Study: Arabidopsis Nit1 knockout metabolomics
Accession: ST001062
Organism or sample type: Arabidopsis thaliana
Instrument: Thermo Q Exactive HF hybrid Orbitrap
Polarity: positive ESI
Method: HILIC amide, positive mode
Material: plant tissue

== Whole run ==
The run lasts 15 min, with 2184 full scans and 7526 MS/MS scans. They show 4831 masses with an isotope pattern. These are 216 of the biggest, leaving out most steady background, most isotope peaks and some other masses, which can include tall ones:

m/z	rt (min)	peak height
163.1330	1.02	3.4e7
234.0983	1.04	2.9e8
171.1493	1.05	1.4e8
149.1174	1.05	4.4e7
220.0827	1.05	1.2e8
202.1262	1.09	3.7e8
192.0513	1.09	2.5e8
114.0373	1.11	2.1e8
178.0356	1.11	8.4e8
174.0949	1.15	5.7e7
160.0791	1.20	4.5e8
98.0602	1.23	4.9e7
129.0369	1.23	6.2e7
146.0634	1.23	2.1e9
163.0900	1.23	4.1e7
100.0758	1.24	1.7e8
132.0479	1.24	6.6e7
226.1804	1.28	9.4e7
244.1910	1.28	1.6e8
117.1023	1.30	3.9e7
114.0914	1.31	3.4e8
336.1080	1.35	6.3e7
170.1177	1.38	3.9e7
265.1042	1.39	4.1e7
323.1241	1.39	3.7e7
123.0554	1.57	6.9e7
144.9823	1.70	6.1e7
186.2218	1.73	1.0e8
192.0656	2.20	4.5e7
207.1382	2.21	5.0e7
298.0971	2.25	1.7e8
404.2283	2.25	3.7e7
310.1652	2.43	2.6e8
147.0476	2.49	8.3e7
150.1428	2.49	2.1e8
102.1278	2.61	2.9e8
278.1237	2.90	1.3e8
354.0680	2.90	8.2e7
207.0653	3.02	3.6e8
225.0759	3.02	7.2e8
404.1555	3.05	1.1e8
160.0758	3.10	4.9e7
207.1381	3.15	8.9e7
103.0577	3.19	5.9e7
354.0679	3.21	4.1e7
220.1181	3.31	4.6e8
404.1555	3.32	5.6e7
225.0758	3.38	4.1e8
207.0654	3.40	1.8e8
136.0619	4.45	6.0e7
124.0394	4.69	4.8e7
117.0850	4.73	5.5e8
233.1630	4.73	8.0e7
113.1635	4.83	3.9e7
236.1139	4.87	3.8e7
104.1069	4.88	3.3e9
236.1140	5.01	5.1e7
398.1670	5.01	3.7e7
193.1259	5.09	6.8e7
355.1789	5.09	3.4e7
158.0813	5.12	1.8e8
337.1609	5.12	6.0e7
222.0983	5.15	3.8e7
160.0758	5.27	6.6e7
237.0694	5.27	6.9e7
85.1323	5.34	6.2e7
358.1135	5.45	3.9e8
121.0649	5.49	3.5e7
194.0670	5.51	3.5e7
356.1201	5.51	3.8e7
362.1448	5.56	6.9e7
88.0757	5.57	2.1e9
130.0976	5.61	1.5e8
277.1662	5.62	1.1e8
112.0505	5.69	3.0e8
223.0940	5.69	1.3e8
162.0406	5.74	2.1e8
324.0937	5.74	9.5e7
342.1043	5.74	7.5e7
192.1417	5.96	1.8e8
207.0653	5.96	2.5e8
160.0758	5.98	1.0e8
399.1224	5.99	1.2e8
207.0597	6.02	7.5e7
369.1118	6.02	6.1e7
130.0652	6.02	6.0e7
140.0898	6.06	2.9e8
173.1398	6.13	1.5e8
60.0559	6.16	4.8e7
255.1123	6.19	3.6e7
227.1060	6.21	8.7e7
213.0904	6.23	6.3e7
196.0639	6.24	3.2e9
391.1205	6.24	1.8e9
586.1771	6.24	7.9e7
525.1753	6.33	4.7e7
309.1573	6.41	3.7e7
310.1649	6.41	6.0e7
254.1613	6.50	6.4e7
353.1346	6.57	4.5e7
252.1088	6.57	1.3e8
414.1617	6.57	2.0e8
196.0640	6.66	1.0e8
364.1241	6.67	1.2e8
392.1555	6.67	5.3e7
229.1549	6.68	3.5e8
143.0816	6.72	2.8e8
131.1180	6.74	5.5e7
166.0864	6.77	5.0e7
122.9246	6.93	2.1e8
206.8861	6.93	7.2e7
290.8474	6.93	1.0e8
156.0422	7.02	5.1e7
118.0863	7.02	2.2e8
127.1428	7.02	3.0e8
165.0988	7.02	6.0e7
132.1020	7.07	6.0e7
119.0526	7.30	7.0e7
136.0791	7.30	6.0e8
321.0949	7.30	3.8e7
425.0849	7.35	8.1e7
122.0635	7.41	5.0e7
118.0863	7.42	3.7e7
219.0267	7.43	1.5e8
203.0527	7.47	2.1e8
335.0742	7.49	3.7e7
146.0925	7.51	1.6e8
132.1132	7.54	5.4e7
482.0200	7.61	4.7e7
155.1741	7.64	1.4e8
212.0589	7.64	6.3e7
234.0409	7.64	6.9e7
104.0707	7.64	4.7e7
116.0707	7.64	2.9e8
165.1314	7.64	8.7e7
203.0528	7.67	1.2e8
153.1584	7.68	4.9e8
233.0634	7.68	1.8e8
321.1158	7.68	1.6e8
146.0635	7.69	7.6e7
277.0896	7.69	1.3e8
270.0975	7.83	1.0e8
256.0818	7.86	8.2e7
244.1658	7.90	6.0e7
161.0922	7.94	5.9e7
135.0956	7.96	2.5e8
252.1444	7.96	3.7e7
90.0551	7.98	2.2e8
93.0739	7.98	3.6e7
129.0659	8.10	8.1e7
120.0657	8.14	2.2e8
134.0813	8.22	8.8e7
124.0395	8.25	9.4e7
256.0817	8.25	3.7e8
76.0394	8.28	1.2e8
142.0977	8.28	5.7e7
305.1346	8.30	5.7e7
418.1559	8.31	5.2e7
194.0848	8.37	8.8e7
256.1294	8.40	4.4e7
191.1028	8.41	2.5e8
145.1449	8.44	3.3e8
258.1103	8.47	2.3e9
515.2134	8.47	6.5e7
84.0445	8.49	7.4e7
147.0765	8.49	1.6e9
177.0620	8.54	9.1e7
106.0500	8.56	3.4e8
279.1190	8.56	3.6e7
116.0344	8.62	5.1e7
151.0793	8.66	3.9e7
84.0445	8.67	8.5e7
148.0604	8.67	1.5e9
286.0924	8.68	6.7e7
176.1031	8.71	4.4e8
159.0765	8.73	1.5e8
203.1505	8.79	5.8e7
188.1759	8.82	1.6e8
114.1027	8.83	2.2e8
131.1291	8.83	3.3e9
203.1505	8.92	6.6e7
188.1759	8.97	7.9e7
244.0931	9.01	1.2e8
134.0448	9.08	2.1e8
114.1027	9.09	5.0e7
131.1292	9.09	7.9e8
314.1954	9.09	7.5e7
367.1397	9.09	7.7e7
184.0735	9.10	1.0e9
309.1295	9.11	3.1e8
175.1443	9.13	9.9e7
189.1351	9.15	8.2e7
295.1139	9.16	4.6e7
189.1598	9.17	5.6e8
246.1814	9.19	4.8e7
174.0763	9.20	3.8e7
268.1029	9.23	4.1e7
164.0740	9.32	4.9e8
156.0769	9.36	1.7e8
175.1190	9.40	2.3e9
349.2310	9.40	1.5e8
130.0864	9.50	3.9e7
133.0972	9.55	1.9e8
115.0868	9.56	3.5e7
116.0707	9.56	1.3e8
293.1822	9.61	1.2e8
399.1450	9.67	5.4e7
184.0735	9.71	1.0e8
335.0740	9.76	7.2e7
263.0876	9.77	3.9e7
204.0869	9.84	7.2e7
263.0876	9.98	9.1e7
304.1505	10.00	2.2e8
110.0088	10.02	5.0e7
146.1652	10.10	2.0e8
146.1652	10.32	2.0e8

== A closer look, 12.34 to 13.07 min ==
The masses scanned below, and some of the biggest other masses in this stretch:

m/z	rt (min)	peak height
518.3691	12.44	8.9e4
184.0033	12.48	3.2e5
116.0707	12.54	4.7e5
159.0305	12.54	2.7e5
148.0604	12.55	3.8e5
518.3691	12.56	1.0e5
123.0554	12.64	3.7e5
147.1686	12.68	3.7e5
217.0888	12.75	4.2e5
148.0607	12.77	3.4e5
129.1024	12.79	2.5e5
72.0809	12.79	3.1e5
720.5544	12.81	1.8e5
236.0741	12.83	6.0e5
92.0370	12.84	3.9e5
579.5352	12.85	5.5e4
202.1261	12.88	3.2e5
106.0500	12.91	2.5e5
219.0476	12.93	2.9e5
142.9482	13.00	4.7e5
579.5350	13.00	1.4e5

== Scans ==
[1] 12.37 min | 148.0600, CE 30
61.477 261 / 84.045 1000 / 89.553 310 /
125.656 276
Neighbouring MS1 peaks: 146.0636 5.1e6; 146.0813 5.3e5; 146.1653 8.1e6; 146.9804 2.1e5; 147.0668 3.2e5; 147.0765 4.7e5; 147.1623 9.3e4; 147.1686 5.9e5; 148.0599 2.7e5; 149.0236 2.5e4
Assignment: [M+H]+ of C5H9NO4, probably glutamic acid, NC(CCC(=O)O)C(=O)O. Class: Carboxylic acids and derivatives. This scan alone may not settle the call.
Peak formulas, by exact mass:
- 84.045 C4H6NO+ (loss of CH2O2 + H2O)
Candidates for C5H9NO4 [M+H]+, with the chance of each:
- glutamic acid, NC(CCC(=O)O)C(=O)O (0.86)
- none of these (0.14)

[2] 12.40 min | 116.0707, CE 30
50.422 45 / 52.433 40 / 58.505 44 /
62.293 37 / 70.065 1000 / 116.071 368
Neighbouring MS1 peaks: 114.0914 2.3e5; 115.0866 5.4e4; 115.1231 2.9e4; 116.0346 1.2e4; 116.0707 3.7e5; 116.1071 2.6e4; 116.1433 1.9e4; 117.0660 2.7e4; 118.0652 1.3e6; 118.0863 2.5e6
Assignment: Likely formula C5H9NO2 ([M+H]+, ion C5H10NO2+). Class: Carboxylic acids and derivatives. This scan alone may not settle the call.
Peak formulas, by exact mass:
- 116.071 C5H10NO2+ (precursor)
- 70.065 C4H8N+ (loss of CH2O2)
Candidates for C5H9NO2 [M+H]+, with the chance of each:
- Proline, O=C(O)C1CCCN1 (0.32)
- none of these (0.68)

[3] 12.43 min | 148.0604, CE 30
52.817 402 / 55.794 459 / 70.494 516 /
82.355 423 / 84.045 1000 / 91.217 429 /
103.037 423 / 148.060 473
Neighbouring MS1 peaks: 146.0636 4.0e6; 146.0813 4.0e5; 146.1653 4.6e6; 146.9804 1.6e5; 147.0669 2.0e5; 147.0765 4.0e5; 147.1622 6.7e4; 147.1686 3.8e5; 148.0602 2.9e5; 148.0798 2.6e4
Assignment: The ion is C5H10NO4+. This scan alone may not settle the call. Much of the strong signal is not assigned to this ion.

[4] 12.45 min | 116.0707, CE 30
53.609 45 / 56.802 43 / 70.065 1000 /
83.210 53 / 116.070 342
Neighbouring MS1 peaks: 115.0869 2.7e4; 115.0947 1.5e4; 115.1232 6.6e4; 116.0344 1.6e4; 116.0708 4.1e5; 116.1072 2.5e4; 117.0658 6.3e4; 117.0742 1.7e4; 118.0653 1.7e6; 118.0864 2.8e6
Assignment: [M+H]+ of C5H9NO2; best candidate, uncertain: Proline, O=C(O)C1CCCN1. Class: Carboxylic acids and derivatives. This scan alone may not settle the call.
Peak formulas, by exact mass:
- 116.070 C5H10NO2+ (precursor)
- 70.065 C4H8N+ (loss of CH2O2)
Candidates for C5H9NO2 [M+H]+, with the chance of each:
- Proline, O=C(O)C1CCCN1 (0.68)
- 2-(prop-1-enylamino)acetic acid, CC=CNCC(=O)O (0.07)
- none of these (0.25)

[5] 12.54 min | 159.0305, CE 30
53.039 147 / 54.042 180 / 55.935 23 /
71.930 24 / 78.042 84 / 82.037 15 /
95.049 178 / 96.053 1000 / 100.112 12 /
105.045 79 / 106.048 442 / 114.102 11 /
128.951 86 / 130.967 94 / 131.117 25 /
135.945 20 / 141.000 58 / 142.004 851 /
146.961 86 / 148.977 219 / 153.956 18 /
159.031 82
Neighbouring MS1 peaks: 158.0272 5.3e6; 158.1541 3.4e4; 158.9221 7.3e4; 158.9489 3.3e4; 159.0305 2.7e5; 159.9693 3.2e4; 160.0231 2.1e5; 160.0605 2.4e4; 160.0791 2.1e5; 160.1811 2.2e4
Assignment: Losses from the precursor: NH3 to 142.004. By mass alone: 95.049 C6H7O+, 53.039 C4H5+.

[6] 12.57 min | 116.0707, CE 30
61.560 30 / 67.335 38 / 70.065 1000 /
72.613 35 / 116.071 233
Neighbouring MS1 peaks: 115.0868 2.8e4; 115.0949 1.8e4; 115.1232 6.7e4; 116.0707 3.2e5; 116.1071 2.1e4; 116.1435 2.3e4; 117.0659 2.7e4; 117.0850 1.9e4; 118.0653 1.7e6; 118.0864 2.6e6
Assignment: [M+H]+ of C5H9NO2, probably Proline, O=C(O)C1CCCN1. Class: Carboxylic acids and derivatives. This scan alone may not settle the call.
Peak formulas, by exact mass:
- 116.071 C5H10NO2+ (precursor)
- 70.065 C4H8N+ pyrrolinium (proline/pyrrolidine immonium)
Candidates for C5H9NO2 [M+H]+, with the chance of each:
- Proline, O=C(O)C1CCCN1 (0.84)
- none of these (0.16)

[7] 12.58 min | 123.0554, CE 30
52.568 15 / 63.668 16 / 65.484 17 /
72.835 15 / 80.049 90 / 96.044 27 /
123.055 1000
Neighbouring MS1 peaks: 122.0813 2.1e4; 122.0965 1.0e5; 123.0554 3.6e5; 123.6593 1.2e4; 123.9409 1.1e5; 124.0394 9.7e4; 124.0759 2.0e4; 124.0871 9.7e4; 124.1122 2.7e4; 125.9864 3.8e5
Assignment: Best structure, with high confidence: Nicotinamide, NC(=O)c1cccnc1 (C6H6N2O, [M+H]+). Class: Pyridines and derivatives.
Peak formulas, by exact mass:
- 123.055 C6H7N2O+ (precursor)
- 96.044 C5H6NO+ (loss of HCN)
- 80.049 C5H6N+ (loss of HNCO)
Candidates for C6H6N2O [M+H]+, with the chance of each:
- Nicotinamide, NC(=O)c1cccnc1 (0.93)
- Isonicotinamide, NC(=O)c1ccncc1 (0.04)
- none of these (0.03)

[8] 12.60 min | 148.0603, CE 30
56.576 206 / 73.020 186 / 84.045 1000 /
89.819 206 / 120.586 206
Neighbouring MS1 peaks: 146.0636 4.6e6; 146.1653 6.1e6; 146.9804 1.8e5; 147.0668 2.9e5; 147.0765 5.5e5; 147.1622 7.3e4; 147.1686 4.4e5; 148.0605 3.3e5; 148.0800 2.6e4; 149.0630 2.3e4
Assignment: Likely formula C5H9NO4 ([M+H]+, ion C5H10NO4+). This scan alone may not settle the call.
Peak formulas, by exact mass:
- 84.045 C4H6NO+ (loss of CH2O2 + H2O)
Candidates for C5H9NO4 [M+H]+, with the chance of each:
- glutamic acid, NC(CCC(=O)O)C(=O)O (0.43)
- 4-Hydroxyglutamate semialdehyde, NC(CC(O)C=O)C(=O)O (0.06)
- none of these (0.51)

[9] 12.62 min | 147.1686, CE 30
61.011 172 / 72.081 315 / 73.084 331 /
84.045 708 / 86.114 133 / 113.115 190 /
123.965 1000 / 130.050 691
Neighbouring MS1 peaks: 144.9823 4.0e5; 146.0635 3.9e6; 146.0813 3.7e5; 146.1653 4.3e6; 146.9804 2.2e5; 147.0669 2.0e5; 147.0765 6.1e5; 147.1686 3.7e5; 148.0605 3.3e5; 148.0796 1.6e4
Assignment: The ion is C7H20N3+. What was isolated is the M+1 isotope of that ion. The spectrum may be mixed.

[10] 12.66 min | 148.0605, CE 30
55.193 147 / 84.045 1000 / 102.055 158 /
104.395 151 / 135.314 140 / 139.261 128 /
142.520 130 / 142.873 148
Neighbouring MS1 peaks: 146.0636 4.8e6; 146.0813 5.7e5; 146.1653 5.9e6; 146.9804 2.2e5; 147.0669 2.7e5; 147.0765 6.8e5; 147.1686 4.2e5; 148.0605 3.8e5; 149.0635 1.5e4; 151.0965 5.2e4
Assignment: Likely formula C5H9NO4 ([M+H]+, ion C5H10NO4+).
Peak formulas, by exact mass:
- 102.055 C4H8NO2+ (loss of CH2O2)
- 84.045 C4H6NO+ (loss of CH2O2 + H2O)
Candidates for C5H9NO4 [M+H]+, with the chance of each:
- glutamic acid, NC(CCC(=O)O)C(=O)O (0.48)
- 4-Hydroxyglutamate semialdehyde, NC(CC(O)C=O)C(=O)O (0.07)
- none of these (0.45)

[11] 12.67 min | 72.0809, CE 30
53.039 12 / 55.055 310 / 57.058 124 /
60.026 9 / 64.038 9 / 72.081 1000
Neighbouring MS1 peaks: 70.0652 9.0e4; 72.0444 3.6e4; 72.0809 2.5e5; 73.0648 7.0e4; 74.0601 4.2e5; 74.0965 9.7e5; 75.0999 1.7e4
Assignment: The ion is C4H10N+. May be an in-source fragment.
Peak formulas, by exact mass:
- 72.081 C4H10N+ (precursor)
- 55.055 C4H7+ (loss of NH3)

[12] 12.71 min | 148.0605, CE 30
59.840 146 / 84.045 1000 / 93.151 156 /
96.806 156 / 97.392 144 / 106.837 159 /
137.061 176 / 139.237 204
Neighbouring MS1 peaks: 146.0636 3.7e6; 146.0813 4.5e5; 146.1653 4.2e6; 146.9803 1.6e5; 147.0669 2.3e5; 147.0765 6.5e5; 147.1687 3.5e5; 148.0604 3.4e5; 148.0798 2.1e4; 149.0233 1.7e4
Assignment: The ion is C5H10NO4+. This scan alone may not settle the call. Much of the strong signal is not assigned to this ion.

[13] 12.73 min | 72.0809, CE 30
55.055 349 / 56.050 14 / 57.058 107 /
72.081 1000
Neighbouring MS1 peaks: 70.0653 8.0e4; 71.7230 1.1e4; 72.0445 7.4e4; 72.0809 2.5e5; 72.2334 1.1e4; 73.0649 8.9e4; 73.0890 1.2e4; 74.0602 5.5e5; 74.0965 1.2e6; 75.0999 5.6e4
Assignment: Tentative composition C4H10N+. May be an in-source fragment.
Peak formulas, by exact mass:
- 72.081 C4H10N+ (precursor)
- 55.055 C4H7+ (loss of NH3)

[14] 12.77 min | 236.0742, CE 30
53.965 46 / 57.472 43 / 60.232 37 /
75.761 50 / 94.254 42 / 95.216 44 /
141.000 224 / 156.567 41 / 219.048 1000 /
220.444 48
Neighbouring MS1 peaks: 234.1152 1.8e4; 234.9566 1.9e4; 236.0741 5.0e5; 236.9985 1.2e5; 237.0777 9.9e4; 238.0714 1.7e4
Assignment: The ion is C12H14NO2S+.
Peak formulas, by exact mass:
- 219.048 C12H11O2S+ (loss of NH3)
- 141.000 C6H5O2S+ (loss of C6H9N)

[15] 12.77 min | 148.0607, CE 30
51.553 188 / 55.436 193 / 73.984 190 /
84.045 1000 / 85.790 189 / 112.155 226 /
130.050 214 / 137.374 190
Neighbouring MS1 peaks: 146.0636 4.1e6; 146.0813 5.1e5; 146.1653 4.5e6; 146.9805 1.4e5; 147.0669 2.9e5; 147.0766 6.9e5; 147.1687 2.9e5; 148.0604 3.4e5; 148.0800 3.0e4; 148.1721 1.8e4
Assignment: Likely formula C5H9NO4 ([M+H]+, ion C5H10NO4+).
Peak formulas, by exact mass:
- 130.050 C5H8NO3+ (loss of H2O)
- 84.045 C4H6NO+ (loss of CH2O2 + H2O)
Candidates for C5H9NO4 [M+H]+, with the chance of each:
- glutamic acid, NC(CCC(=O)O)C(=O)O (0.41)
- 2-hydroxyglutaramic acid, NC(=O)CCC(O)C(=O)O (0.06)
- none of these (0.53)

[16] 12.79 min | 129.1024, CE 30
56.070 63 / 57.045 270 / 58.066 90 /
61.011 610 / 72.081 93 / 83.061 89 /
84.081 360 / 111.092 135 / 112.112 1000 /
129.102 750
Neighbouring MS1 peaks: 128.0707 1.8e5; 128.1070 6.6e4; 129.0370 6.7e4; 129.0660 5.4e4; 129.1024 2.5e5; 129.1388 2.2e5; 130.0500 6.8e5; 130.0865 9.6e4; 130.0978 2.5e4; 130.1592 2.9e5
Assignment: Likely formula C6H12N2O ([M+H]+, ion C6H13N2O+). The spectrum may be mixed.

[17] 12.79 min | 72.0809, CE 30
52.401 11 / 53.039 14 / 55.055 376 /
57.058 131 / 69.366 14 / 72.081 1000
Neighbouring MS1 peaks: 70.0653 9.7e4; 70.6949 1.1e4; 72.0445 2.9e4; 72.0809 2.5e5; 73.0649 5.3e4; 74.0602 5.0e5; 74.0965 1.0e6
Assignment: The ion is C4H10N+. May be an in-source fragment.
Peak formulas, by exact mass:
- 72.081 C4H10N+ (precursor)
- 55.055 C4H7+ (loss of NH3)

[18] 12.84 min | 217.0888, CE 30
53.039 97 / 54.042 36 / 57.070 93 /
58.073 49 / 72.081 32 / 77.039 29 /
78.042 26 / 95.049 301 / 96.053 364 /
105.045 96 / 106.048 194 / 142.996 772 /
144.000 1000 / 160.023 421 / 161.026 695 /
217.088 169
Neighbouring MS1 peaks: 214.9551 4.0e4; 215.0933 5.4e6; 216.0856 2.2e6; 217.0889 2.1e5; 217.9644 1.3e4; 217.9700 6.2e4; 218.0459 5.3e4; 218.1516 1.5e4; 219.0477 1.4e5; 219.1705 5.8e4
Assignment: Probably not a sample metabolite as such: magnesium adduct ion, MgC4H16N3O4Na+.

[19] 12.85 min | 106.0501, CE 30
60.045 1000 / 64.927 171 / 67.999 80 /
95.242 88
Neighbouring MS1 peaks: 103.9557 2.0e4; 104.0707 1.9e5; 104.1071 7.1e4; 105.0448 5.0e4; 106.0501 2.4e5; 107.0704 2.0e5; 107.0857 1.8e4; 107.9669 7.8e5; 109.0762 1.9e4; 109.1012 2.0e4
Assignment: Likely formula C3H7NO3 ([M+H]+, ion C3H8NO3+). Class: Carboxylic acids and derivatives.
Peak formulas, by exact mass:
- 60.045 C2H6NO+ (loss of CH2O2)
Candidates for C3H7NO3 [M+H]+, with the chance of each:
- SERINE, NC(CO)C(=O)O (0.30)
- none of these (0.70)

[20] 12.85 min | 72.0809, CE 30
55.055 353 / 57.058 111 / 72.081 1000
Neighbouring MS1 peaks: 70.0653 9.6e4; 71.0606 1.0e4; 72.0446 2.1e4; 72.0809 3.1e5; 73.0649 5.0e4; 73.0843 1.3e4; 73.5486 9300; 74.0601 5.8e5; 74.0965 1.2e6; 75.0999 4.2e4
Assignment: The ion is C4H10N+. May be an in-source fragment.
Peak formulas, by exact mass:
- 72.081 C4H10N+ (precursor)
- 55.055 C4H7+ (loss of NH3)

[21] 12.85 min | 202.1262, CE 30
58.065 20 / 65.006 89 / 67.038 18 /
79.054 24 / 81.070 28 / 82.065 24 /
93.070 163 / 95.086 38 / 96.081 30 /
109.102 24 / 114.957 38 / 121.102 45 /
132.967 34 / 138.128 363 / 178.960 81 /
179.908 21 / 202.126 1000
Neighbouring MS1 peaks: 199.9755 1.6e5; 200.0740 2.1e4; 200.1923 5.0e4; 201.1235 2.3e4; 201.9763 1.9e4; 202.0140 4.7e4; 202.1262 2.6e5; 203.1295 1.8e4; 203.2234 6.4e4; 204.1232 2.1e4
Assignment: [M+H]+ of C10H19NOS, probably 9-methanesulfinylnonanenitrile, C[S+]([O-])CCCCCCCCC#N. Class: Sulfoxides.
Peak formulas, by exact mass:
- 202.126 C10H20NOS+ (precursor)
- 138.128 C9H16N+ (piece *CCCCCCCCC#N)
- 121.102 C9H13+
- 109.102 C8H13+ (loss of C2H7NOS)
- 96.081 C6H10N+ (piece *CCCCCC#N)
- 95.086 C7H11+
- 93.070 C7H9+
- 82.065 C5H8N+ (piece *CCCCC#N)
- 81.070 C6H9+
- 79.054 C6H7+
- 65.006 CH5OS+
- 58.065 C3H8N+
Candidates for C10H19NOS [M+H]+, with the chance of each:
- 9-methanesulfinylnonanenitrile, C[S+]([O-])CCCCCCCCC#N (0.78)
- none of these (0.22)

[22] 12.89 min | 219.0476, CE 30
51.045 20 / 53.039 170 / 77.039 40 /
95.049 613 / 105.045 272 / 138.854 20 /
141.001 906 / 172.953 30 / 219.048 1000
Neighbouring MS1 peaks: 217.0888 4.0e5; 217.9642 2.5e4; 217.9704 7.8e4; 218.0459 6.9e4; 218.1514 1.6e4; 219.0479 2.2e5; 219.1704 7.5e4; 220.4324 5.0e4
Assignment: [M+H]+ of C12H10O2S, probably Diphenylsulfone, O=S(=O)(c1ccccc1)c1ccccc1. Class: Benzene and substituted derivatives.
Peak formulas, by exact mass:
- 219.048 C12H11O2S+ (precursor)
- 141.001 C6H5O2S+ (piece *S(=O)(=O)c1ccccc1)
- 95.049 C6H7O+
- 77.039 C6H5+ phenyl
- 53.039 C4H5+
Candidates for C12H10O2S [M+H]+, with the chance of each:
- Diphenylsulfone, O=S(=O)(c1ccccc1)c1ccccc1 (0.90)
- none of these (0.10)

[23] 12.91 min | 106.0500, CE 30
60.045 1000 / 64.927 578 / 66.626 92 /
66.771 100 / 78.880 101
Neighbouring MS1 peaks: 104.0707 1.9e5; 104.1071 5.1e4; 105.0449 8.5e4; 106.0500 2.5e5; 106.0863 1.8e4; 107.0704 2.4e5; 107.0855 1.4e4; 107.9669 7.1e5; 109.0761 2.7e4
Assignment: Likely formula C3H7NO3 ([M+H]+, ion C3H8NO3+). Class: Carboxylic acids and derivatives.
Peak formulas, by exact mass:
- 60.045 C2H6NO+ (loss of CH2O2)
Candidates for C3H7NO3 [M+H]+, with the chance of each:
- SERINE, NC(CO)C(=O)O (0.30)
- none of these (0.70)

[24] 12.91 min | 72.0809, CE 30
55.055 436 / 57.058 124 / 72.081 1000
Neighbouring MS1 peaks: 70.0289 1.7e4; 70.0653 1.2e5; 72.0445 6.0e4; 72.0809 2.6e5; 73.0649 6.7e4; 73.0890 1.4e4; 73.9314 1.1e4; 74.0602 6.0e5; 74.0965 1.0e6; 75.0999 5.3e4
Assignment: The ion is C4H10N+. May be an in-source fragment.
Peak formulas, by exact mass:
- 72.081 C4H10N+ (precursor)
- 55.055 C4H7+ (loss of NH3)

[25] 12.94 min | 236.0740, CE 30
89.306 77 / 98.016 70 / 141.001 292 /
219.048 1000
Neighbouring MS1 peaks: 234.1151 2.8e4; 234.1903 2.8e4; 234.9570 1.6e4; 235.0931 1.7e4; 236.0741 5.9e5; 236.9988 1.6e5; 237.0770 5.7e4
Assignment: The ion is C12H14NO2S+.
Peak formulas, by exact mass:
- 219.048 C12H11O2S+ (loss of NH3)
- 141.001 C6H5O2S+ (loss of C6H9N)

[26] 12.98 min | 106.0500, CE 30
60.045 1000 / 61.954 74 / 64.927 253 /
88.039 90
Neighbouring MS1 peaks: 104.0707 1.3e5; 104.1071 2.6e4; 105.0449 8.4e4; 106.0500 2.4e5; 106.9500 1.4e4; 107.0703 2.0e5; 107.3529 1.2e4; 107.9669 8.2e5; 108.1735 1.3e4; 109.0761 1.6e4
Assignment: [M+H]+ of C3H7NO3; best candidate, uncertain: SERINE, NC(CO)C(=O)O. Class: Carboxylic acids and derivatives.
Peak formulas, by exact mass:
- 88.039 C3H6NO2+ (loss of H2O)
- 60.045 C2H6NO+ (loss of CH2O2)
Candidates for C3H7NO3 [M+H]+, with the chance of each:
- SERINE, NC(CO)C(=O)O (0.62)
- none of these (0.38)

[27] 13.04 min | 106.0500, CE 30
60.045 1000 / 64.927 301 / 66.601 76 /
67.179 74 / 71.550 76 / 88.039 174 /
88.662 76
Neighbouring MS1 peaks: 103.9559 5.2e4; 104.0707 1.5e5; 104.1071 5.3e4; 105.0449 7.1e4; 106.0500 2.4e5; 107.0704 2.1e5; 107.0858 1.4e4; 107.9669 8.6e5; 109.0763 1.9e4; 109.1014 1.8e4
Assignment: [M+H]+ of C3H7NO3; best candidate, uncertain: SERINE, NC(CO)C(=O)O. Class: Carboxylic acids and derivatives.
Peak formulas, by exact mass:
- 88.039 C3H6NO2+ (loss of H2O)
- 60.045 C2H6NO+ (loss of CH2O2)
Candidates for C3H7NO3 [M+H]+, with the chance of each:
- SERINE, NC(CO)C(=O)O (0.62)
- none of these (0.38)

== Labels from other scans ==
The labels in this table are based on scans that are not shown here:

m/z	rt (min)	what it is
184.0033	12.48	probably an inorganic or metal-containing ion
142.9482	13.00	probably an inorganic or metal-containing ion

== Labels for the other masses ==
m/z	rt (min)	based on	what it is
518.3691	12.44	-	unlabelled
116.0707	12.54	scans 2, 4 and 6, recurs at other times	likely Proline, C5H9NO2 [M+H]+ (perhaps background, or a peak's tail)
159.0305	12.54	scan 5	unlabelled
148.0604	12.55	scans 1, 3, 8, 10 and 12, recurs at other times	likely glutamic acid, C5H9NO4 [M+H]+ (perhaps background, or a peak's tail)
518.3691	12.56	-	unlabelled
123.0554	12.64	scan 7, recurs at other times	Nicotinamide, C6H6N2O [M+H]+ (perhaps background, or a peak's tail)
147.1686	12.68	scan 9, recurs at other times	perhaps an isotope peak of C7H20N3+ (perhaps background, or a peak's tail)
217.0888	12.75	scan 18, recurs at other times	probably a magnesium adduct ion (perhaps background, or a peak's tail)
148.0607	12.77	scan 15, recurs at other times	probably C5H9NO4 [M+H]+ (perhaps background, or a peak's tail)
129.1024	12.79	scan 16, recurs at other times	probably C6H12N2O [M+H]+ (the spectrum may be mixed) (perhaps background, or a peak's tail)
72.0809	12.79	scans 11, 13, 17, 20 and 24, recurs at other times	C4H10N+ (perhaps background, or a peak's tail)
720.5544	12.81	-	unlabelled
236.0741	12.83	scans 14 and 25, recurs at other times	C12H14NO2S+ (perhaps background, or a peak's tail)
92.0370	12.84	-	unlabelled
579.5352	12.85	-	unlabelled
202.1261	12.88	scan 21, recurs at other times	likely 9-methanesulfinylnonanenitrile, C10H19NOS [M+H]+ (perhaps background, or a peak's tail)
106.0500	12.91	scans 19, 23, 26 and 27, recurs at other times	tentatively SERINE, C3H7NO3 [M+H]+ (perhaps background, or a peak's tail)
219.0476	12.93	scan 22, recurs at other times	likely Diphenylsulfone, C12H10O2S [M+H]+, usually a lab contaminant (perhaps background, or a peak's tail)
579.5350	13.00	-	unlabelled